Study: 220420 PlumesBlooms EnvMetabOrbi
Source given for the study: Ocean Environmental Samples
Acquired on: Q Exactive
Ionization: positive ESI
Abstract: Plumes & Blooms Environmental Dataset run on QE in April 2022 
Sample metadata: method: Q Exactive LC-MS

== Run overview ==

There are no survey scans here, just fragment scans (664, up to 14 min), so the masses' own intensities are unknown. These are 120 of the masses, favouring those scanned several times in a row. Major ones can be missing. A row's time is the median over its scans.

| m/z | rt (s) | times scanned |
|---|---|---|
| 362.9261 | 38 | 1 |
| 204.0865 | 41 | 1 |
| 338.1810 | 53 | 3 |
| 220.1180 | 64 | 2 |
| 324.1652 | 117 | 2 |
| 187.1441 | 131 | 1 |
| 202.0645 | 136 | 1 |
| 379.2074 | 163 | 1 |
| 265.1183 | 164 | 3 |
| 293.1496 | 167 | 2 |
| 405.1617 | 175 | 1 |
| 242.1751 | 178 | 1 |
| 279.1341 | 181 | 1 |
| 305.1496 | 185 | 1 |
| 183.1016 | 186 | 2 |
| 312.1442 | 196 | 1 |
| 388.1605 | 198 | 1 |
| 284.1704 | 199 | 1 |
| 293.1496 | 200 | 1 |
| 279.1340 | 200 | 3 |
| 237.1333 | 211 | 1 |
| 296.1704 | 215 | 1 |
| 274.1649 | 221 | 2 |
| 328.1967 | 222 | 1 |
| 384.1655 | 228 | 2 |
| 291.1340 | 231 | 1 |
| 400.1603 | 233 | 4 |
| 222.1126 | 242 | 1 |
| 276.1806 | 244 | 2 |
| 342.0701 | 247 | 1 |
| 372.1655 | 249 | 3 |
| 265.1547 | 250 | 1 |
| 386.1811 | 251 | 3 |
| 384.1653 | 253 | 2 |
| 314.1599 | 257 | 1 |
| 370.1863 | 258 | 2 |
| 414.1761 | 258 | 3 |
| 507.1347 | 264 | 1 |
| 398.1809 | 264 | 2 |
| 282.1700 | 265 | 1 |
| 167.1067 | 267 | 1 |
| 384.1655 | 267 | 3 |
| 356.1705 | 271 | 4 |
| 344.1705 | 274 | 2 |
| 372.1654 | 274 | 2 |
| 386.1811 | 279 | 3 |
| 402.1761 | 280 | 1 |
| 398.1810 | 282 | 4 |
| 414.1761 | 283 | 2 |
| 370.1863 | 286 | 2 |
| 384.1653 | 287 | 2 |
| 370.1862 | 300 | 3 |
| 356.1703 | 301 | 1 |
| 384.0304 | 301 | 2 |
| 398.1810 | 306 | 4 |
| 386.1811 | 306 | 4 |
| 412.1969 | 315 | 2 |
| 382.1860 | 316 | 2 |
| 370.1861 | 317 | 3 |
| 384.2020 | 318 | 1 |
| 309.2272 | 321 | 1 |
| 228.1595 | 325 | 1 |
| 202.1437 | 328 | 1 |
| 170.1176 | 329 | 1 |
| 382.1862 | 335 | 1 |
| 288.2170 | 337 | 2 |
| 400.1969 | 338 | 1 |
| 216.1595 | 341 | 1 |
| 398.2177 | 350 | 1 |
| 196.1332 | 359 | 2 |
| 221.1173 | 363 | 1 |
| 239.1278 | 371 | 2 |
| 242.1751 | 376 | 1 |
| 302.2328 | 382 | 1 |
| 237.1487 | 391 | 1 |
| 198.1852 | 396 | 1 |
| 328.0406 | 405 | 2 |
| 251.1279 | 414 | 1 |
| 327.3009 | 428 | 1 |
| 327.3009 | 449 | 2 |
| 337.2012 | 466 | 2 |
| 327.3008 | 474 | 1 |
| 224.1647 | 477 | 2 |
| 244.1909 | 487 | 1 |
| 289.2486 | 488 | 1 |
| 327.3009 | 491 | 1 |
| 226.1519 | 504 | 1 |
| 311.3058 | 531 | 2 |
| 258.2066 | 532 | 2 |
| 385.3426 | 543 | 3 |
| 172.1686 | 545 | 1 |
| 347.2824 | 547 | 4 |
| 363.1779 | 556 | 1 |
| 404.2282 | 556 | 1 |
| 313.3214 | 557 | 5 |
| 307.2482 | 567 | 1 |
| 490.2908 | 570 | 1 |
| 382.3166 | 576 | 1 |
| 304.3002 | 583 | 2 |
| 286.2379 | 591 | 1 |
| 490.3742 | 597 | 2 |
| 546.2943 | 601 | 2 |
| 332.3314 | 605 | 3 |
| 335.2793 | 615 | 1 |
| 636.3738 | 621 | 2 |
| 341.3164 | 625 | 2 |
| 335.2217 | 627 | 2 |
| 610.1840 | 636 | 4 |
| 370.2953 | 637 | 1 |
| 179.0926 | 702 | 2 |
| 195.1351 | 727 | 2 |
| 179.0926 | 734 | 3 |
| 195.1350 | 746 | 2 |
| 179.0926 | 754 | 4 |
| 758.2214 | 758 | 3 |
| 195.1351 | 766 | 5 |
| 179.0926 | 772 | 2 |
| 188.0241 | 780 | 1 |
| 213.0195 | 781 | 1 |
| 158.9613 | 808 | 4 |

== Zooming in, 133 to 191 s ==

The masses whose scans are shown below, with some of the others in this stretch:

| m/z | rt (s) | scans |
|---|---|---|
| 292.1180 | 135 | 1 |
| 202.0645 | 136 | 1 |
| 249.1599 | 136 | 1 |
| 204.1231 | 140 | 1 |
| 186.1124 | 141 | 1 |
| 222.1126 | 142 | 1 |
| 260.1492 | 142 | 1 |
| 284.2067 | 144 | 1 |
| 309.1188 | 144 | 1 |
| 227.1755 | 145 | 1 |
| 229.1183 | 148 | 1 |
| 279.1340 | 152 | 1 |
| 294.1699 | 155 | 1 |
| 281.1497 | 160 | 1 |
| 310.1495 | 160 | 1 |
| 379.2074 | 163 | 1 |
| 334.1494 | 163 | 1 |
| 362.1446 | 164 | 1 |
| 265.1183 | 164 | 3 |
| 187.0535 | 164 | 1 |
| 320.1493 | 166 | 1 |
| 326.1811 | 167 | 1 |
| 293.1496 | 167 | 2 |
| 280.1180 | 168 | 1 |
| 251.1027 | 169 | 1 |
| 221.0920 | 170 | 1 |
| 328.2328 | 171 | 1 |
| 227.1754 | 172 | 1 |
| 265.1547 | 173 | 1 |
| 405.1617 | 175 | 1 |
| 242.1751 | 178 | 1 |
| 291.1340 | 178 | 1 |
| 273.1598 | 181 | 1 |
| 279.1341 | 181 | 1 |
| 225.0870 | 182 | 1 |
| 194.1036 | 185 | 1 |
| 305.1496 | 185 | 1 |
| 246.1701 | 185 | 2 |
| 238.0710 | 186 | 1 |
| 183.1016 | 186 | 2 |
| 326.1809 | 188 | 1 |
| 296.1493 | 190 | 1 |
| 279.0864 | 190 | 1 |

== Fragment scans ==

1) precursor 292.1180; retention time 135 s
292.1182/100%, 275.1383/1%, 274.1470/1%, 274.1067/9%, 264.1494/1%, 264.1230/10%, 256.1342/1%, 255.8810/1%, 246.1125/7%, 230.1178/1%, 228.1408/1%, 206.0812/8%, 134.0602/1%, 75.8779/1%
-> Ion formula C15H18NO5+; adduct and structure open.
Peak formulas, by exact mass:
- 134.0602 C8H8NO+ (C7H10O4 lost)
- 206.0812 C11H12NO3+ (C4H6O2 lost)
- 230.1178 C14H16NO2+ (CH2O3 lost)
- 246.1125 C14H16NO3+ (CH2O2 lost)
- 264.1230 C14H18NO4+ (CO lost)
- 274.1067 C15H16NO4+ (H2O lost)
- 292.1182 precursor

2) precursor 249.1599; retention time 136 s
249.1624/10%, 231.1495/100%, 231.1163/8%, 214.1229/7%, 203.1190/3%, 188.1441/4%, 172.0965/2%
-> Likely formula C14H20N2O2 ([M+H]+, ion C14H21N2O2+).
Peak formulas, by exact mass:
- 214.1229 C14H16NO+ (H2O + NH3 lost)
- 231.1495 C14H19N2O+ (H2O lost)
- 249.1624 precursor

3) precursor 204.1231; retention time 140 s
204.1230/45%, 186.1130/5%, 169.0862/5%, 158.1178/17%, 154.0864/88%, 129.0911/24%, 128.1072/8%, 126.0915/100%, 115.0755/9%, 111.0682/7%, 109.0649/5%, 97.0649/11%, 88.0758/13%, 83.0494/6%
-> Ion formula C9H18NO4+; adduct and structure open.
Peak formulas, by exact mass:
- 83.0494 C5H7O+ (C4H11NO3 lost)
- 88.0758 C4H10NO+ (C5H8O3 lost)
- 97.0649 C6H9O+ (C3H9NO3 lost)
- 109.0649 C7H9O+
- 115.0755 C6H11O2+ (C3H7NO2 lost)
- 126.0915 C7H12NO+ (C2H6O3 lost)
- 128.1072 C7H14NO+ (C2H4O3 lost)
- 129.0911 C7H13O2+ (C2H5NO2 lost)
- 154.0864 C8H12NO2+
- 158.1178 C8H16NO2+ (CH2O2 lost)
- 169.0862 C9H13O3+ (H2O + NH3 lost)
- 186.1130 C9H16NO3+ (H2O lost)
- 204.1230 precursor

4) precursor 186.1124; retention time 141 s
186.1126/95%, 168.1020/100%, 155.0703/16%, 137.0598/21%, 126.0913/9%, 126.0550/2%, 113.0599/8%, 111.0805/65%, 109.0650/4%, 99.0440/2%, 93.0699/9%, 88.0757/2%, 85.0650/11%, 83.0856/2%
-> Ion formula C9H16NO3+; adduct and structure open.
Peak formulas, by exact mass:
- 85.0650 C5H9O+ (C4H7NO2 lost)
- 93.0699 C7H9+ (C2H7NO3 lost)
- 111.0805 C7H11O+ (C2H5NO2 lost)
- 113.0599 C6H9O2+ (C3H7NO lost)
- 126.0913 C7H12NO+ (C2H4O2 lost)
- 137.0598 C8H9O2+
- 155.0703 C8H11O3+ (CH5N lost)
- 168.1020 C9H14NO2+ (H2O lost)
- 186.1126 precursor

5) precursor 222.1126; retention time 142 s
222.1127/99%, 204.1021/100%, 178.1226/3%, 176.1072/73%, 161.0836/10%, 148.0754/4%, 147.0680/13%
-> Likely formula C12H15NO3 ([M+H]+, ion C12H16NO3+).
Peak formulas, by exact mass:
- 147.0680 C9H9NO+•
- 148.0754 C9H10NO+ (C3H6O2 lost)
- 161.0836 C10H11NO+•
- 176.1072 C11H14NO+ (CH2O2 lost)
- 204.1021 C12H14NO2+ (H2O lost)
- 222.1127 precursor

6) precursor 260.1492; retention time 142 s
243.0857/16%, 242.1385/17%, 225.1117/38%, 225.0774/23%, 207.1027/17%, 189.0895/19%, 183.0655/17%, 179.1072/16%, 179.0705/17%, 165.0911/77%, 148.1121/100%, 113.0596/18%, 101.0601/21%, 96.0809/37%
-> Ion formula C12H22NO5+; adduct and structure open.
Peak formulas, by exact mass:
- 101.0601 C5H9O2+ (C7H13NO3 lost)
- 113.0596 C6H9O2+ (C6H13NO3 lost)
- 165.0911 C10H13O2+
- 179.0705 C10H11O3+
- 179.1072 C11H15O2+
- 183.0655 C9H11O4+
- 207.1027 C12H15O3+ (2 H2O + NH3 lost)
- 225.1117 C12H17O4+ (H2O + NH3 lost)
- 242.1385 C12H20NO4+ (H2O lost)

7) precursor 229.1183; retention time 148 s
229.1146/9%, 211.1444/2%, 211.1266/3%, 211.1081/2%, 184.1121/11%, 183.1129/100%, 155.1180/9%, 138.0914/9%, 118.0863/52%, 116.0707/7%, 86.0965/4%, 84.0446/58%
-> Formula C10H16N2O4, ion [M+H]+. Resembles Pyroglutamylvaline (C1CC(C(=O)NC(C(=O)O)C(C)C)NC1=O) but not peak for peak; possibly an isomer.
Peak formulas, by exact mass:
- 84.0446 C4H6NO+ (C6H11NO3 lost)
- 86.0965 C5H12N+ (C5H5NO4 lost)
- 116.0707 C5H10NO2+ (C5H7NO2 lost)
- 118.0863 C5H12NO2+ (C5H5NO2 lost)
- 138.0914 C8H12NO+ (C2H5NO3 lost)
- 155.1180 C8H15N2O+ (C2H2O3 lost)
- 183.1129 C9H15N2O2+ (CH2O2 lost)
- 211.1081 C10H15N2O3+ (H2O lost)

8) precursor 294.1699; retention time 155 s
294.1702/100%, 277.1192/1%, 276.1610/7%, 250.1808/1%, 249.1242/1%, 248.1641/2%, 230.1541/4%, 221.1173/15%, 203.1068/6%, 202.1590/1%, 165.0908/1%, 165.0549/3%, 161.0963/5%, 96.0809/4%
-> Ion formula C16H24NO4+; adduct and structure open.
Peak formulas, by exact mass:
- 96.0809 C6H10N+ (C10H14O4 lost)
- 161.0963 C11H13O+ (C5H11NO3 lost)
- 165.0549 C9H9O3+ (C7H15NO lost)
- 165.0908 C10H13O2+ (C6H11NO2 lost)
- 202.1590 C14H20N+ (C2H4O4 lost)
- 203.1068 C13H15O2+ (C3H9NO2 lost)
- 221.1173 C13H17O3+ (C3H7NO lost)
- 230.1541 C15H20NO+ (CH2O2 + H2O lost)
- 248.1641 C15H22NO2+ (CH2O2 lost)
- 250.1808 C15H24NO2+ (CO2 lost)
- 294.1702 precursor

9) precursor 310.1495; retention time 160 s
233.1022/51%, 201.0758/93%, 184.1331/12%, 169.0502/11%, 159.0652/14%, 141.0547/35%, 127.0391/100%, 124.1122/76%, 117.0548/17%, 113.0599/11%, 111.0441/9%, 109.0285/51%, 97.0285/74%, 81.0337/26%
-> Ion formula C12H24NO8+; adduct and structure open.
Peak formulas, by exact mass:
- 81.0337 C5H5O+
- 97.0285 C5H5O2+
- 109.0285 C6H5O2+
- 111.0441 C6H7O2+
- 113.0599 C6H9O2+ (C6H15NO6 lost)
- 117.0548 C5H9O3+ (C7H15NO5 lost)
- 127.0391 C6H7O3+
- 141.0547 C7H9O3+
- 159.0652 C7H11O4+ (C5H13NO4 lost)
- 169.0502 C8H9O4+
- 184.1331 C10H18NO2+ (C2H6O6 lost)
- 201.0758 C9H13O5+
- 233.1022 C10H17O6+ (C2H7NO2 lost)

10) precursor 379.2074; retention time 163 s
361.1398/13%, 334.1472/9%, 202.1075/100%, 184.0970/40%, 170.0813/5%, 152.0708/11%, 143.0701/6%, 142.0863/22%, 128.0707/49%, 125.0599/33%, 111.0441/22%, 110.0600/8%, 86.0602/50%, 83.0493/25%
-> Tentative formulas, best first: C16H31N2O8+ 0.57. Under C16H31N2O8+: peaks explained: 202.1075 C9H16NO4+, 184.0970 C9H14NO3+, 170.0813 C8H12NO3+, 152.0708 C8H10NO2+, 143.0701 C7H11O3+, 142.0863 C7H12NO2+, 128.0707 C6H10NO2+, 125.0599 C7H9O2+, 111.0441 C6H7O2+, 110.0600 C6H8NO+, 86.0602 C4H8NO+, 83.0493 C5H7O+. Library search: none.

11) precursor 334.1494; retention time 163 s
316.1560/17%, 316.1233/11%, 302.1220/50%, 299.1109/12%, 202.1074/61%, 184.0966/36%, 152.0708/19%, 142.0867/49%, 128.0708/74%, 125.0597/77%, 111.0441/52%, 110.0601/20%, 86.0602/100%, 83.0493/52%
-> Ion formula C14H24NO8+; adduct and structure open.
Peak formulas, by exact mass:
- 83.0493 C5H7O+
- 111.0441 C6H7O2+
- 125.0597 C7H9O2+
- 152.0708 C8H10NO2+ (C6H14O6 lost)
- 184.0966 C9H14NO3+ (C5H10O5 lost)
- 202.1074 C9H16NO4+ (C5H8O4 lost)

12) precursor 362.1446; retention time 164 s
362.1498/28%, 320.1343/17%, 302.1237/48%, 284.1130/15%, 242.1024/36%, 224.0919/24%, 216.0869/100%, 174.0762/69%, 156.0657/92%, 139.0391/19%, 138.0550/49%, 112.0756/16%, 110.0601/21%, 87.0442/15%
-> Ion formula C15H24NO9+; adduct and structure open.
Peak formulas, by exact mass:
- 87.0442 C4H7O2+
- 110.0601 C6H8NO+
- 112.0756 C6H10NO+
- 138.0550 C7H8NO2+
- 139.0391 C7H7O3+
- 156.0657 C7H10NO3+
- 174.0762 C7H12NO4+ (C8H12O5 lost)
- 216.0869 C9H14NO5+ (C6H10O4 lost)
- 224.0919 C11H14NO4+ (C4H10O5 lost)
- 242.1024 C11H16NO5+ (C4H8O4 lost)
- 284.1130 C13H18NO6+ (C2H6O3 lost)
- 302.1237 C13H20NO7+ (C2H4O2 lost)
- 320.1343 C13H22NO8+ (C2H2O lost)

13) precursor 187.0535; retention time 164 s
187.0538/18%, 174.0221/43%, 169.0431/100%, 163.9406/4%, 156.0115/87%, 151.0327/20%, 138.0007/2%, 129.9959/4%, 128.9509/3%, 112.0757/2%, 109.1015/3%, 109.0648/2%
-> Likely formula C7H10N2O2S ([M+H]+, ion C7H11N2O2S+).
Possible structures for C7H10N2O2S [M+H]+ (probability):
- 2-(1-hydroxyethyl)-N-methyl-1,3-thiazole-4-carboxamide, CNC(=O)c1csc(C(C)O)n1: 0.47
- other: 0.53
Peak formulas, by exact mass:
- 129.9959 C4H4NO2S+ (C3H7N lost)
- 151.0327 C7H7N2S+ (2 H2O lost)
- 156.0115 C6H6NO2S+ (CH5N lost)
- 169.0431 C7H9N2OS+ (H2O lost)
- 187.0538 precursor

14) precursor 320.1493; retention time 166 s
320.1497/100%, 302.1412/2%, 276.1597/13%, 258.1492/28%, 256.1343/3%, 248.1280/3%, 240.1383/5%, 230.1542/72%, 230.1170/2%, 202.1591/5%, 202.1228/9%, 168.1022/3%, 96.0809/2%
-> Likely formula C17H21NO5 ([M+H]+, ion C17H22NO5+).
Peak formulas, by exact mass:
- 202.1228 C13H16NO+ (C4H6O4 lost)
- 202.1591 C14H20N+ (C3H2O5 lost)
- 230.1542 C15H20NO+ (C2H2O4 lost)
- 240.1383 C16H18NO+ (CH4O4 lost)
- 258.1492 C16H20NO2+ (CH2O3 lost)
- 276.1597 C16H22NO3+ (CO2 lost)
- 320.1497 precursor

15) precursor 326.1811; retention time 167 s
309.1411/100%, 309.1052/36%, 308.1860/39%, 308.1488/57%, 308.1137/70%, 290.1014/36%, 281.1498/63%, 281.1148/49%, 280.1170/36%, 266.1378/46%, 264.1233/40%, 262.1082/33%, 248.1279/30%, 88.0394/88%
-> Small ions: 88.0394 C3H6NO2+. No formula scored well. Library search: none.

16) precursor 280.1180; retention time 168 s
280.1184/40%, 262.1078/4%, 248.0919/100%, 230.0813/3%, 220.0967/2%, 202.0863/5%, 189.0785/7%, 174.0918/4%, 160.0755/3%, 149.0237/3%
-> Ion formula C14H18NO5+; adduct and structure open.
Peak formulas, by exact mass:
- 202.0863 C12H12NO2+ (C2H6O3 lost)
- 248.0919 C13H14NO4+ (CH4O lost)
- 280.1184 precursor

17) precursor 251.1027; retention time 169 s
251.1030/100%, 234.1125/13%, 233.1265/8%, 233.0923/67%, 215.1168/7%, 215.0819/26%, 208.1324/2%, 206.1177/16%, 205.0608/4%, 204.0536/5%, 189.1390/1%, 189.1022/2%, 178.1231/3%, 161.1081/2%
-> Ion formula C12H15N2O4+; adduct and structure open.
Peak formulas, by exact mass:
- 205.0608 C10H9N2O3+ (C2H6O lost)
- 215.0819 C12H11N2O2+ (2 H2O lost)
- 233.0923 C12H13N2O3+ (H2O lost)
- 251.1030 precursor

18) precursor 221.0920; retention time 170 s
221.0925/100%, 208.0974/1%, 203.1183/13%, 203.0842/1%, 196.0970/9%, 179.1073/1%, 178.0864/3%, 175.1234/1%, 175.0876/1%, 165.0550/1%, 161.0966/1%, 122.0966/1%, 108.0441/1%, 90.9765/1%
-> Best ion formula, uncertain: C11H13N2O3+. The call may need more than this one scan.

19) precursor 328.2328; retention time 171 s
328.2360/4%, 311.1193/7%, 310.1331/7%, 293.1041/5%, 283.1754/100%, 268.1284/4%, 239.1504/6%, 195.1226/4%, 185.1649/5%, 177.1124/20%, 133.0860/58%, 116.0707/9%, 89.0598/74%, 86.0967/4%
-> Likely formula C14H30O7 ([M+NH4]+, ion C14H34NO7+). Likely class: Organooxygen compounds.
Peak formulas, by exact mass:
- 89.0598 C4H9O2+
- 133.0860 C6H13O3+
- 177.1124 C8H17O4+
- 195.1226 C8H19O5+ (C6H15NO2 lost)
- 283.1754 C12H27O7+ (C2H7N lost)
- 328.2360 precursor

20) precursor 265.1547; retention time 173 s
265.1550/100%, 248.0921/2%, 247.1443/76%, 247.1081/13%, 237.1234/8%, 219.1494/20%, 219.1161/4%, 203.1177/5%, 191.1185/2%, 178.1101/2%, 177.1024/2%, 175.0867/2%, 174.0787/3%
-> Ion formula C14H21N2O3+; adduct and structure open.
Possible structures for C14H20N2O3 [M+H]+ (probability):
- CC(C)C(NC(=O)CNCc1ccccc1)C(=O)O: 0.05
- Phenylalanylvaline, CC(C)C(NC(=O)C(N)Cc1ccccc1)C(=O)O: 0.04
- Valylphenylalanine, CC(C)C(N)C(=O)NC(Cc1ccccc1)C(=O)O: 0.04
- other: 0.87
Peak formulas, by exact mass:
- 203.1177 C12H15N2O+ (C2H6O2 lost)
- 219.1494 C13H19N2O+ (CH2O2 lost)
- 237.1234 C12H17N2O3+ (C2H4 lost)
- 247.1443 C14H19N2O2+ (H2O lost)
- 265.1550 precursor

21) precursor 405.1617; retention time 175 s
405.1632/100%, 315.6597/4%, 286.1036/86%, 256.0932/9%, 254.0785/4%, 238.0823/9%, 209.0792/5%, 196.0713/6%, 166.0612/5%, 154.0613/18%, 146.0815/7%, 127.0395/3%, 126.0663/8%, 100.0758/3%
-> Small ions: 154.0613 C6H8N3O2+, 146.0815 C6H12NO3+, 126.0663 C5H8N3O+. Tentative formulas, best first: C15H25N4O9+ 0.47. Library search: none.

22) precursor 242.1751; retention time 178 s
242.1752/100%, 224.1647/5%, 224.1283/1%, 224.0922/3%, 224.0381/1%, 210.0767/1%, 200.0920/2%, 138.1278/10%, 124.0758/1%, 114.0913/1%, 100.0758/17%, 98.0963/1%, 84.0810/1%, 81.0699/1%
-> Likely formula C13H23NO3 ([M+H]+, ion C13H24NO3+).
Peak formulas, by exact mass:
- 81.0699 C6H9+ (C7H15NO3 lost)
- 84.0810 C5H10N+ (C8H14O3 lost)
- 98.0963 C6H12N+ (C7H12O3 lost)
- 100.0758 C5H10NO+ (C8H14O2 lost)
- 114.0913 C6H12NO+ (C7H12O2 lost)
- 124.0758 C7H10NO+ (C6H14O2 lost)
- 138.1278 C9H16N+ (C4H8O3 lost)
- 224.1647 C13H22NO2+ (H2O lost)
- 242.1752 precursor

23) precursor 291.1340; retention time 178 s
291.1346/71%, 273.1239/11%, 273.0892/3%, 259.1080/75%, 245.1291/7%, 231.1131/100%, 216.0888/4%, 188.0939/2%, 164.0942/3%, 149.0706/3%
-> Likely formula C15H18N2O4 ([M+H]+, ion C15H19N2O4+).
Peak formulas, by exact mass:
- 231.1131 C13H15N2O2+ (C2H4O2 lost)
- 245.1291 C14H17N2O2+ (CH2O2 lost)
- 259.1080 C14H15N2O3+ (CH4O lost)
- 273.1239 C15H17N2O3+ (H2O lost)
- 291.1346 precursor

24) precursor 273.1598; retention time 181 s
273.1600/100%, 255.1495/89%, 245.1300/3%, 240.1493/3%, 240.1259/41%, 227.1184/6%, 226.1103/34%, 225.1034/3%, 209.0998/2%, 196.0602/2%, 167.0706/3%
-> Likely formula C16H20N2O2 ([M+H]+, ion C16H21N2O2+).
Peak formulas, by exact mass:
- 226.1103 C14H14N2O+•
- 227.1184 C14H15N2O+ (C2H6O lost)
- 240.1259 C15H16N2O+•
- 255.1495 C16H19N2O+ (H2O lost)
- 273.1600 precursor

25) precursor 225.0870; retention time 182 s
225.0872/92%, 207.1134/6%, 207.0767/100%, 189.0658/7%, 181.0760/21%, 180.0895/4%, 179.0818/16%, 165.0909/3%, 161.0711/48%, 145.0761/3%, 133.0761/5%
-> Likely formula C10H12N2O4 ([M+H]+, ion C10H13N2O4+).
Possible structures for C10H12N2O4 [M+H]+ (probability):
- 3-[5-(2-carboxyethyl)pyrazin-2-yl]propanoic acid, O=C(O)CCc1cnc(CCC(=O)O)cn1: 0.23
- other: 0.77
Peak formulas, by exact mass:
- 133.0761 C8H9N2+ (C2H4O4 lost)
- 161.0711 C9H9N2O+ (CH2O2 + H2O lost)
- 179.0818 C9H11N2O2+ (CH2O2 lost)
- 189.0658 C10H9N2O2+ (2 H2O lost)
- 207.0767 C10H11N2O3+ (H2O lost)
- 225.0872 precursor

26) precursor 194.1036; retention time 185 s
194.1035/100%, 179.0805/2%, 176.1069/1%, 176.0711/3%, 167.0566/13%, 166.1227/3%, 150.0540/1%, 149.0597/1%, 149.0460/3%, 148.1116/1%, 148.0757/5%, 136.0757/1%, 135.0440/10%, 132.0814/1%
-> Likely siloxane background ion.

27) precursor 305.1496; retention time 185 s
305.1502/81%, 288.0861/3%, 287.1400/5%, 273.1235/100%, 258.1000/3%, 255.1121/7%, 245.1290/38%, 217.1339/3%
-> Likely formula C16H20N2O4 ([M+H]+, ion C16H21N2O4+).
Possible structures for C16H20N2O4 [M+H]+ (probability):
- Tomaymycin, CC=C1CC2C(OC)Nc3cc(O)c(OC)cc3C(=O)N2C1: 0.39
- other: 0.61
Peak formulas, by exact mass:
- 245.1290 C14H17N2O2+ (C2H4O2 lost)
- 255.1121 C15H15N2O2+
- 273.1235 C15H17N2O3+ (CH4O lost)
- 287.1400 C16H19N2O3+ (H2O lost)
- 305.1502 precursor

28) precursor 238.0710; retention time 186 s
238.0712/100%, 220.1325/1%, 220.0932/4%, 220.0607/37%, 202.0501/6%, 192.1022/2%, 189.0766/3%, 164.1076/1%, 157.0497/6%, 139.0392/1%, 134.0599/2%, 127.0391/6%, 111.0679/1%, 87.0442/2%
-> Best ion formula, uncertain: C11H12NO5+.
Peak formulas, by exact mass:
- 87.0442 C4H7O2+ (C7H5NO3 lost)
- 127.0391 C6H7O3+ (C5H5NO2 lost)
- 134.0599 C8H8NO+ (C3H4O4 lost)
- 157.0497 C7H9O4+ (C4H3NO lost)
- 202.0501 C11H8NO3+ (2 H2O lost)
- 220.0607 C11H10NO4+ (H2O lost)
- 238.0712 precursor

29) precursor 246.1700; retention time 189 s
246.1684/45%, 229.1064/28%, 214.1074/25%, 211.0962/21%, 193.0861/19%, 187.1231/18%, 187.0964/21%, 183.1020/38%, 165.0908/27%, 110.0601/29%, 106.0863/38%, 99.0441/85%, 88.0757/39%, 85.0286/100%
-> Ion formula C12H24NO4+; adduct and structure open.
Peak formulas, by exact mass:
- 85.0286 C4H5O2+ (C8H19NO2 lost)
- 88.0757 C4H10NO+ (C8H14O3 lost)
- 99.0441 C5H7O2+ (C7H17NO2 lost)
- 106.0863 C4H12NO2+ (C8H12O2 lost)
- 110.0601 C6H8NO+
- 165.0908 C10H13O2+
- 183.1020 C10H15O3+
- 187.0964 C9H15O4+ (C3H9N lost)
- 246.1684 precursor

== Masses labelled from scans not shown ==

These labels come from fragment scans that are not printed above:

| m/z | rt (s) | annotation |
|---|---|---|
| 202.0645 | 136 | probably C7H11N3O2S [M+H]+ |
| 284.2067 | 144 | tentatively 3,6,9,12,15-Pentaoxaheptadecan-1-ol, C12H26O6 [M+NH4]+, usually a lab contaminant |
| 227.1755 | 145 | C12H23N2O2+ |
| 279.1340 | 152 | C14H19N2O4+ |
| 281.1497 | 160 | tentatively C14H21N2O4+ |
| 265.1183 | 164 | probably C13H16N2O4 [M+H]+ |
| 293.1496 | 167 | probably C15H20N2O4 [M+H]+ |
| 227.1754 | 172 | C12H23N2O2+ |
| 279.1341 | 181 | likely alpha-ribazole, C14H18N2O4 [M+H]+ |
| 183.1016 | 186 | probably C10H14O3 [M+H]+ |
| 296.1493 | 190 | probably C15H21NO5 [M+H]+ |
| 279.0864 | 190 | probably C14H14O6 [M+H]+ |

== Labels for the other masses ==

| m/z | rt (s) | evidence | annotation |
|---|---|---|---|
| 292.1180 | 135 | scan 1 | C15H18NO5+ |
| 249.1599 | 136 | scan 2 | probably C14H20N2O2 [M+H]+ |
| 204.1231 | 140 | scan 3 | C9H18NO4+ |
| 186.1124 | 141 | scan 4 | C9H16NO3+ |
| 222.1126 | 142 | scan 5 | probably C12H15NO3 [M+H]+ |
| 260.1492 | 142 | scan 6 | C12H22NO5+ |
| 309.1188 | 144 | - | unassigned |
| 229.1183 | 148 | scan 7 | tentatively Pyroglutamylvaline or an isomer, C10H16N2O4 [M+H]+ |
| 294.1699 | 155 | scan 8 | C16H24NO4+ |
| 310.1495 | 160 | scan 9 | C12H24NO8+ |
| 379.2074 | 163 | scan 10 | unassigned |
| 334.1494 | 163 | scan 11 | C14H24NO8+ |
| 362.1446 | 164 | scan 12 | C15H24NO9+ |
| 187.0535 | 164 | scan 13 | probably C7H10N2O2S [M+H]+ |
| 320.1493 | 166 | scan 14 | probably C17H21NO5 [M+H]+ |
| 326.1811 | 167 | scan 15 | unassigned |
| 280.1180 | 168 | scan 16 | C14H18NO5+ |
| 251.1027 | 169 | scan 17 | C12H15N2O4+ |
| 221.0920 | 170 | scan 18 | tentatively C11H13N2O3+ |
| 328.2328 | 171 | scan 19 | probably C14H30O7 [M+NH4]+ |
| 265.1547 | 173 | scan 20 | C14H21N2O3+ |
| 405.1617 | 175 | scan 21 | unassigned |
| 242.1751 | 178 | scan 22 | probably C13H23NO3 [M+H]+ |
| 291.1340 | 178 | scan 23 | probably C15H18N2O4 [M+H]+ |
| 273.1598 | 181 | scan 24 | probably C16H20N2O2 [M+H]+ |
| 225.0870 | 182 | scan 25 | probably C10H12N2O4 [M+H]+ |
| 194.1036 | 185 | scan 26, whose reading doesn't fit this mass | unassigned |
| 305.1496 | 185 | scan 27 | probably C16H20N2O4 [M+H]+ |
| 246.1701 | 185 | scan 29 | C12H24NO4+ |
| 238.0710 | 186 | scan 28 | tentatively C11H12NO5+ |
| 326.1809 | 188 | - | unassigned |